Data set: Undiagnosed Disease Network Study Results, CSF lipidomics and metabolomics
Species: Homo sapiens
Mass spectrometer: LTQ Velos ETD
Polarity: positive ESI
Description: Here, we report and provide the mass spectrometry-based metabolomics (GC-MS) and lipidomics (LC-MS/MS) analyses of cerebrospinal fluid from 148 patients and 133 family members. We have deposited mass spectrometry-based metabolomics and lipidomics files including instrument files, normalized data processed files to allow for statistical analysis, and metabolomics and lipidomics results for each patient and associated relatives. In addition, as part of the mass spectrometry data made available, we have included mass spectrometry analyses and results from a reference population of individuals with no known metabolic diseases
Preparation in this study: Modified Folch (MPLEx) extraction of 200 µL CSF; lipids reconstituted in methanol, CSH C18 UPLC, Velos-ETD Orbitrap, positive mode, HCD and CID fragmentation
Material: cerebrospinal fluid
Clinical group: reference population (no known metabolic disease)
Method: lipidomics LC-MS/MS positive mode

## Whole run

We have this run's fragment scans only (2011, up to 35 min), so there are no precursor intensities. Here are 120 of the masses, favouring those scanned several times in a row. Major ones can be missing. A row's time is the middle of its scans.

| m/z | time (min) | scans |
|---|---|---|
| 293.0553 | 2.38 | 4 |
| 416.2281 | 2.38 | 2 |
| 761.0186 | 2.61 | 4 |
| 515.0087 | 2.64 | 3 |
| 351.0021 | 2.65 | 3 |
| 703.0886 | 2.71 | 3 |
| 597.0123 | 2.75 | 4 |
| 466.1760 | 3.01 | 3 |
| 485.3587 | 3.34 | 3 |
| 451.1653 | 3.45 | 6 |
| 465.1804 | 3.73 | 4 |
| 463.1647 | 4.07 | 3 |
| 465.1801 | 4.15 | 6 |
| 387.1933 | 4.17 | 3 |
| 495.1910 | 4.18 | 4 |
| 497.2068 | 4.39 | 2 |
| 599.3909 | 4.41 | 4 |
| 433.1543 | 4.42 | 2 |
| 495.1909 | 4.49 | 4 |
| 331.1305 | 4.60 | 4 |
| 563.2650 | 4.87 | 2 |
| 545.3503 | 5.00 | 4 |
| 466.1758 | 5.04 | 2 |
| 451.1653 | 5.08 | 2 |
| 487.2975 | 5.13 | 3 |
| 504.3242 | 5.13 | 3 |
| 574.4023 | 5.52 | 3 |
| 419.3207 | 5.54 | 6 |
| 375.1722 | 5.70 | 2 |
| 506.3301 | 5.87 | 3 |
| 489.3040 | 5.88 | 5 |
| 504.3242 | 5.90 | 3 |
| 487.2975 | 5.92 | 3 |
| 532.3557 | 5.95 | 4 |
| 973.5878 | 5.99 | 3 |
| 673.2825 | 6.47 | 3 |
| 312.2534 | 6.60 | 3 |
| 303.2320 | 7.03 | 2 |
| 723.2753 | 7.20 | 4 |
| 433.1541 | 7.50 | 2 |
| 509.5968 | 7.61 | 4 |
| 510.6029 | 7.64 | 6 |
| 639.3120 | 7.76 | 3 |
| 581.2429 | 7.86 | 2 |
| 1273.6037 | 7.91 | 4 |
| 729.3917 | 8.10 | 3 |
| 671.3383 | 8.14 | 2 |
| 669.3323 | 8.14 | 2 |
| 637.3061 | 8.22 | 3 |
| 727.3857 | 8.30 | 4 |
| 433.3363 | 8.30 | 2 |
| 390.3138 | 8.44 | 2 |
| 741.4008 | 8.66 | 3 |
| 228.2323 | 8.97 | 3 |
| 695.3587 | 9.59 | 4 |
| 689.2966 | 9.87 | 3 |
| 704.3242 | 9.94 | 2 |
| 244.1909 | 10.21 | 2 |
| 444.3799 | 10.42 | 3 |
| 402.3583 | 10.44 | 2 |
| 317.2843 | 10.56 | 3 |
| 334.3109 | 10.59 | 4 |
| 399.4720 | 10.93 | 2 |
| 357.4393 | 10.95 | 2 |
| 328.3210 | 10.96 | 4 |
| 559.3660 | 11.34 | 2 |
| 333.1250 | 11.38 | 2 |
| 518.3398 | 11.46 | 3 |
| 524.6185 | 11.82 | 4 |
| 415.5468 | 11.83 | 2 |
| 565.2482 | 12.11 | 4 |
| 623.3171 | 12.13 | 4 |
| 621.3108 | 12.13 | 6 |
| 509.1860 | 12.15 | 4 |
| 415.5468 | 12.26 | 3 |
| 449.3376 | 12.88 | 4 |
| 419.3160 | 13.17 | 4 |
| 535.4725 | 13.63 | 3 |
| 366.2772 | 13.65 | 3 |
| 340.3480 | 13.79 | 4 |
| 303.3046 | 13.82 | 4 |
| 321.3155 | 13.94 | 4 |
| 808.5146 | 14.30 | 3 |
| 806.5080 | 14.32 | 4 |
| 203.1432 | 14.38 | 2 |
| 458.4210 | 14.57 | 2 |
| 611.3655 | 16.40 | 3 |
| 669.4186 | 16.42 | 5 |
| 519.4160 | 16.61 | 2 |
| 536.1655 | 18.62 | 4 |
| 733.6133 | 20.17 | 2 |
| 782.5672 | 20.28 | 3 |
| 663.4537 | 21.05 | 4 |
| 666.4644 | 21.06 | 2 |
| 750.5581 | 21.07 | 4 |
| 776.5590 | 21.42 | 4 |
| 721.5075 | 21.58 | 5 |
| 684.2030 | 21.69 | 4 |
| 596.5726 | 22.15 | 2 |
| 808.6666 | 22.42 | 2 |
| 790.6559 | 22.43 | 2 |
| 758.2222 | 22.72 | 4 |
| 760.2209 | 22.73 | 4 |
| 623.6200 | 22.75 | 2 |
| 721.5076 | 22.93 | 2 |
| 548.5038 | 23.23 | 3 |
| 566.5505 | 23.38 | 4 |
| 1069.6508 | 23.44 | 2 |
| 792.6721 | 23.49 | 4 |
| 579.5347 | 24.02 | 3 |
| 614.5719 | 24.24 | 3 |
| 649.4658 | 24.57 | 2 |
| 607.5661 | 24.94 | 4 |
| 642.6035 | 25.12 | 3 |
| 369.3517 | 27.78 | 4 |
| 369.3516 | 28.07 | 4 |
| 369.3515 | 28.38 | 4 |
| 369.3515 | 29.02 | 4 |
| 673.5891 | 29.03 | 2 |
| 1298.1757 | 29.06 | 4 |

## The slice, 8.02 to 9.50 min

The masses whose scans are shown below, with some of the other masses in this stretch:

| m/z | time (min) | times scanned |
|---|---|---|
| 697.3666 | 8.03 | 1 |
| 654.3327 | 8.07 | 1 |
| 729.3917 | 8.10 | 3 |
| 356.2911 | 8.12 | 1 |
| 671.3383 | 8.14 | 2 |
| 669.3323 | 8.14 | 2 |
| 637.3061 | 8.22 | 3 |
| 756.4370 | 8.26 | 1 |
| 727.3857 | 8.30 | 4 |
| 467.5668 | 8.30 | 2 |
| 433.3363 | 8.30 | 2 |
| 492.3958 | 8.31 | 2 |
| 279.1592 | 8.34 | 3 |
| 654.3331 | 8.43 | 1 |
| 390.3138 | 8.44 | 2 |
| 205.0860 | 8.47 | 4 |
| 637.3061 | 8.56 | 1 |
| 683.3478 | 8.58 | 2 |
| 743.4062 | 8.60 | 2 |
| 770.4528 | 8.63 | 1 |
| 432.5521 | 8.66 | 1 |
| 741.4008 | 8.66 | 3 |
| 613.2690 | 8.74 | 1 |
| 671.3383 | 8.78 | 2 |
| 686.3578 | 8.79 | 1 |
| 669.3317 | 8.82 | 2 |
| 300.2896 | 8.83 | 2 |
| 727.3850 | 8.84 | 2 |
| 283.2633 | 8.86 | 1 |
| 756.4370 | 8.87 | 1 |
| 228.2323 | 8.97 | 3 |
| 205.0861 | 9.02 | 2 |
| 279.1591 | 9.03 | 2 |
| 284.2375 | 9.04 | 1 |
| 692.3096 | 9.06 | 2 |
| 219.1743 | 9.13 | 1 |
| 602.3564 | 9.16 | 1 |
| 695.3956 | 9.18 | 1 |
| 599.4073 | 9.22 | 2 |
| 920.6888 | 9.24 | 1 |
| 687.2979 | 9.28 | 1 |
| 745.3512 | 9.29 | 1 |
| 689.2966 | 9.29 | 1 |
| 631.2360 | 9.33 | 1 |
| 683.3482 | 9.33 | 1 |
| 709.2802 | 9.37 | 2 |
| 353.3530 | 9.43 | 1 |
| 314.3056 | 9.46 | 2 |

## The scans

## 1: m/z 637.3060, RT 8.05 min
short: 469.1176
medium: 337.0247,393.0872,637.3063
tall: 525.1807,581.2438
Best ion formula, uncertain: C33H51O8P2+. Another ion of the same compound would help confirm this. Confidence 0.69.
Peaks:
337.0247 C11H15O8P2+
393.0872 C15H23O8P2+
469.1176 C21H27O8P2+ (loss of C12H24)
525.1807 C25H35O8P2+ (loss of C8H16)
581.2438 C29H43O8P2+ (loss of C4H8)
637.3063 C33H51O8P2+ precursor

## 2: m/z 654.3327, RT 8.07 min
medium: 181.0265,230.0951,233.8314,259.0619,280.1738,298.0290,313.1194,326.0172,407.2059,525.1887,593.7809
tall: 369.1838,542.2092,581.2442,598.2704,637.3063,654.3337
Best ion formula, uncertain: C33H54NO8P2+. This scan alone may not settle the call. Confidence 0.71.
Peaks:
181.0265 C5H10O5P+
230.0951 C10H17NO3P+
313.1194 C15H22O5P+
369.1838 C19H30O5P+
542.2092 C25H38NO8P2+ (loss of C8H16)
581.2442 C29H43O8P2+ (loss of C4H11N)
598.2704 C29H46NO8P2+ (loss of C4H8)
637.3063 C33H51O8P2+ (loss of NH3)
654.3337 C33H54NO8P2+ precursor

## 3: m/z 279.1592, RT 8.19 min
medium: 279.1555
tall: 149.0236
Tentatively Dibutyl phthalate, CCCCOC(=O)c1ccccc1C(=O)OCCCC or a related isomer (C16H22O4, [M+H]+). Confidence 0.52. Class: Benzene and substituted derivatives.
Peaks:
149.0236 C8H5O3+ (loss of C8H18O)

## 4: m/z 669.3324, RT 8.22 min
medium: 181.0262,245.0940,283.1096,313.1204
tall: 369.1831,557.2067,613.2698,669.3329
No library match. Ranked ion formulas (unconfirmed): C41H46N2NaO5+ 0.10. Mass differences fit C4H8 to 613.2698.

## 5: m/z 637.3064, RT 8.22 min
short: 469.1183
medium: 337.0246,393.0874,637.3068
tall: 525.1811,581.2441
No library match. Ranked ion formulas (unconfirmed): C29H49O15+ 0.88. The first would be C29H48O15 as [M+H]+. If C29H49O15+: assigned ions: 581.2441 C25H41O15+, 525.1811 C21H33O15+, 469.1183 C17H25O15+, 393.0874 C11H21O15+. Mass differences fit C4H8 to 581.2441.

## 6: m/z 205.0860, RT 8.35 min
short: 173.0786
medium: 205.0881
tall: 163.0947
Best ion formula, uncertain: C12H13O3+. This scan alone may not settle the call. Much of the strong signal is not assigned to this ion.

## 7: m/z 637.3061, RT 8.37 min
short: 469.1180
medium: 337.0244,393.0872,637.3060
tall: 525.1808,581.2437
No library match. Ranked ion formulas (unconfirmed): C29H49O15+ 0.82. The first would be C29H48O15 as [M+H]+. If C29H49O15+: fragment formulas: 581.2437 C25H41O15+, 525.1808 C21H33O15+, 469.1180 C17H25O15+, 393.0872 C11H21O15+. Mass differences fit C4H8 to 581.2437.

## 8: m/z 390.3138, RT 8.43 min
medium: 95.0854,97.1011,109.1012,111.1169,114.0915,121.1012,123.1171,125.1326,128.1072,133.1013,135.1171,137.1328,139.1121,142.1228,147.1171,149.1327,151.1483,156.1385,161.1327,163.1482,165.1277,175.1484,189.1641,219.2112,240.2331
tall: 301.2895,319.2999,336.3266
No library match. Formula: undetermined. Fragments with one fitting formula: 165.1277 C11H17O+, 163.1482 C12H19+, 161.1327 C12H17+, 156.1385 C9H18NO+, 151.1483 C11H19+, 149.1327 C11H17+, 147.1171 C11H15+, 142.1228 C8H16NO+, 139.1121 C9H15O+, 137.1328 C10H17+, 135.1171 C10H15+, 133.1013 C10H13+, 128.1072 C7H14NO+, 125.1326 C9H17+, 123.1171 C9H15+, 121.1012 C9H13+, 114.0915 C6H12NO+, 111.1169 C8H15+, 109.1012 C8H13+, 97.1011 C7H13+, 95.0854 C7H11+.

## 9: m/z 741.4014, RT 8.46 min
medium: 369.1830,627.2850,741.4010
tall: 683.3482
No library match. Ranked ion formulas (unconfirmed): C33H61N2O16+ 0.35.

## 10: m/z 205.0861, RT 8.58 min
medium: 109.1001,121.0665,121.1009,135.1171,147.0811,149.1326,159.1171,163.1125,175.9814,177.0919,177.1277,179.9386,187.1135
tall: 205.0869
Best ion formula, uncertain: C12H13O3+. This scan alone may not settle the call.

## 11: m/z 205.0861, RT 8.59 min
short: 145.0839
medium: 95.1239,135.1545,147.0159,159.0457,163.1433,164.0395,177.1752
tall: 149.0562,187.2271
Best ion formula, uncertain: C12H13O3+. This scan alone may not settle the call. Much of the strong signal is not assigned to this ion.

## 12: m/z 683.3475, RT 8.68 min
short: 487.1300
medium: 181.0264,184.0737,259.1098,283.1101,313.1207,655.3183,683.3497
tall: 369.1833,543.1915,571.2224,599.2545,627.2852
Best ion formula, uncertain: C35H57O9P2+. Another ion of the same compound would help confirm this. Confidence 0.71.
Peaks:
181.0264 C5H10O5P+
259.1098 C12H20O4P+
283.1101 C14H20O4P+
313.1207 C15H22O5P+
369.1833 C19H30O5P+
487.1300 C21H29O9P2+ (loss of C14H28)
543.1915 C25H37O9P2+ (loss of C10H20)
571.2224 C27H41O9P2+ (loss of C8H16)
599.2545 C29H45O9P2+ (loss of C6H12)
627.2852 C31H49O9P2+ (loss of C4H8)
655.3183 C33H53O9P2+ (loss of C2H4)
683.3497 C35H57O9P2+ precursor

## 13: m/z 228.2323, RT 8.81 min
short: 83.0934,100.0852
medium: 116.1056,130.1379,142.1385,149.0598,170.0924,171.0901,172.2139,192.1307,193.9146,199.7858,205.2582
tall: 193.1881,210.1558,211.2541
Best ion formula, uncertain: C14H30NO+. This scan alone may not settle the call. Much of the strong signal is not assigned to this ion.

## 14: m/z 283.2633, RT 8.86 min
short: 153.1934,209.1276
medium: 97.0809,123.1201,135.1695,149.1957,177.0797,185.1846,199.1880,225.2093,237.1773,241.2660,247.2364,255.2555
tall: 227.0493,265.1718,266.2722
Best ion formula, uncertain: C18H35O2+.

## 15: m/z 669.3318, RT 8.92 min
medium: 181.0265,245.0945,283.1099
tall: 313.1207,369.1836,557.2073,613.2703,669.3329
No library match. Ranked ion formulas (unconfirmed): C34H55O9P2+ 0.17. Mass differences fit C4H8 to 613.2703.

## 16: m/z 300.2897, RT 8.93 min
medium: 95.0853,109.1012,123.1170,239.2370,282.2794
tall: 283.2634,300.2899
Likely Palmitoylethanolamide, CCCCCCCCCCCCCCCC(=O)NCCO or a close isomer (C18H37NO2, [M+H]+). Confidence 0.74. Class: Organonitrogen compounds.
Peaks:
95.0853 C7H11+
109.1012 C8H13+
123.1170 C9H15+
239.2370 C16H31O+ (loss of C2H7NO)
282.2794 C18H36NO+ (loss of H2O)
283.2634 C18H35O2+ (loss of NH3)
300.2899 C18H38NO2+ precursor

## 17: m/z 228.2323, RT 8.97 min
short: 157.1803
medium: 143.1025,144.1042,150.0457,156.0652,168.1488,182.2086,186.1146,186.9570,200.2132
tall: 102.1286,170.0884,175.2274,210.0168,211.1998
Best ion formula, uncertain: C14H30NO+.

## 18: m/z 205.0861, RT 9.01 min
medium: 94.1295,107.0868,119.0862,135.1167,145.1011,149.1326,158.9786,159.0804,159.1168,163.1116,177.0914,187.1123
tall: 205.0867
Best ion formula, uncertain: C12H13O3+.

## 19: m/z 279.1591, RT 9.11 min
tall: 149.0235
C16H23O4+; most likely C16H22O4 as [M+H]+. No structure assigned. Confidence 0.83.
Peaks:
149.0235 C8H5O3+ (loss of C8H18O)
Possible structures for C16H22O4 [M+H]+ (probability):
Octyl hydrogen phthalate, CCCCCCCCOC(=O)c1ccccc1C(=O)O 0.32
Dibutyl phthalate, CCCCOC(=O)c1ccccc1C(=O)OCCCC 0.07
Diisobutyl phthalate, CC(C)COC(=O)c1ccccc1C(=O)OCC(C)C 0.06
something else 0.55

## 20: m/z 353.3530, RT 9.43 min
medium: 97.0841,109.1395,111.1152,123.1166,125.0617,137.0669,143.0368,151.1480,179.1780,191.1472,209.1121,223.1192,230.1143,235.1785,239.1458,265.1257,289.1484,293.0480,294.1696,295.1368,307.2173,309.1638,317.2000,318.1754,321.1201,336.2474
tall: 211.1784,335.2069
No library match. Formula: undetermined. Fragments with one fitting formula: 151.1480 C11H19+, 123.1166 C9H15+.

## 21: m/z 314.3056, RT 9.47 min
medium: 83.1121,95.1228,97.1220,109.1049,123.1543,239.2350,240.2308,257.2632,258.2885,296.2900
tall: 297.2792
Composition C19H40NO2+; not identified further. Confidence 1.00.
Peaks:
297.2792 C19H37O2+ (loss of NH3)

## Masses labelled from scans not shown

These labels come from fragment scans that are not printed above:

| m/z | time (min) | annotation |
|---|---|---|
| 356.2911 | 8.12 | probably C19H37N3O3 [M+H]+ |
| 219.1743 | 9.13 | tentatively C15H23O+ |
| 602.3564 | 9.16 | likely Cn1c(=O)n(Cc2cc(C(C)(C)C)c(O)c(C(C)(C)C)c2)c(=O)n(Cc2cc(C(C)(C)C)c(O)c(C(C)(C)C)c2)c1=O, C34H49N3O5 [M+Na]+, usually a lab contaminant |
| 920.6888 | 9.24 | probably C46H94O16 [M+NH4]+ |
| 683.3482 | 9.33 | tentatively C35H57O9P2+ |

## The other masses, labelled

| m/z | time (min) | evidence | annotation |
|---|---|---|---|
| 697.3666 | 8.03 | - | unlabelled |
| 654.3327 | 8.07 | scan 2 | tentatively C33H54NO8P2+ |
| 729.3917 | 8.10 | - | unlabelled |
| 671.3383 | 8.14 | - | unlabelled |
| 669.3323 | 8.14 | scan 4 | unlabelled |
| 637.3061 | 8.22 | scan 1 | tentatively C33H51O8P2+ |
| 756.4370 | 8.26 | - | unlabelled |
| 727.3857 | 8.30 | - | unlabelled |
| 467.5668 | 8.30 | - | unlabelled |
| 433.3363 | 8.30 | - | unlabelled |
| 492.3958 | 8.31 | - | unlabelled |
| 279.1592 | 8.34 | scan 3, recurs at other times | tentatively Dibutyl phthalate or an isomer, C16H22O4 [M+H]+, usually a lab contaminant (perhaps background, or a peak's tail) |
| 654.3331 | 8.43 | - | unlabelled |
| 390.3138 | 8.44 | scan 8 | unlabelled |
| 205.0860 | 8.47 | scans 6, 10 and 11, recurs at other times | tentatively C12H13O3+ (the spectrum may be mixed) (perhaps background, or a peak's tail) |
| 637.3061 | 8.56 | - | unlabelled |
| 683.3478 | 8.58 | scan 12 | tentatively C35H57O9P2+ |
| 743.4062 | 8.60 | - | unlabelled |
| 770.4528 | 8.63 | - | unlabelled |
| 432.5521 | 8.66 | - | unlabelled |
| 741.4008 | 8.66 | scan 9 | unlabelled |
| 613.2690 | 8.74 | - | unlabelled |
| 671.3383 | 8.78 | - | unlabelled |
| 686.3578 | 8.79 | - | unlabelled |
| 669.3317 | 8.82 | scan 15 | unlabelled |
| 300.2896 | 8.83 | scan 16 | likely Palmitoylethanolamide or an isomer, C18H37NO2 [M+H]+ |
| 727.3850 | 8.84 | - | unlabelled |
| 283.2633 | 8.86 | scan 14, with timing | probably [M+H-NH3]+ of the molecule that gives 300.2896 (likely Palmitoylethanolamide or an isomer) |
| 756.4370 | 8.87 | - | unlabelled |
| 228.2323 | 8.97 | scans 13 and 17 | tentatively C14H30NO+ (the spectrum may be mixed) |
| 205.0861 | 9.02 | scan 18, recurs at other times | tentatively C12H13O3+ (perhaps background, or a peak's tail) |
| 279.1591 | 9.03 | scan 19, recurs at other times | probably C16H22O4 [M+H]+ (perhaps background, or a peak's tail) |
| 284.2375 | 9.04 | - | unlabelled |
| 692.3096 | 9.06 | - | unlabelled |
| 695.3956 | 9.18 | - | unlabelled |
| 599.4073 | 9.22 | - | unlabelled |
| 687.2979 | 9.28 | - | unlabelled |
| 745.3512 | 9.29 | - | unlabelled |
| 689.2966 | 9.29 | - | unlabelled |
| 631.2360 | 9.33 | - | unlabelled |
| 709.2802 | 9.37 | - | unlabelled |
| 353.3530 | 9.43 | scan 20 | unlabelled |
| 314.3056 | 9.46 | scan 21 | C19H40NO2+ |

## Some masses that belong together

- At 8.83 min, 2 masses probably come from one molecule, likely Palmitoylethanolamide or an isomer (C18H37NO2): 300.2896 [M+H]+ and 283.2633 [M+H-NH3]+.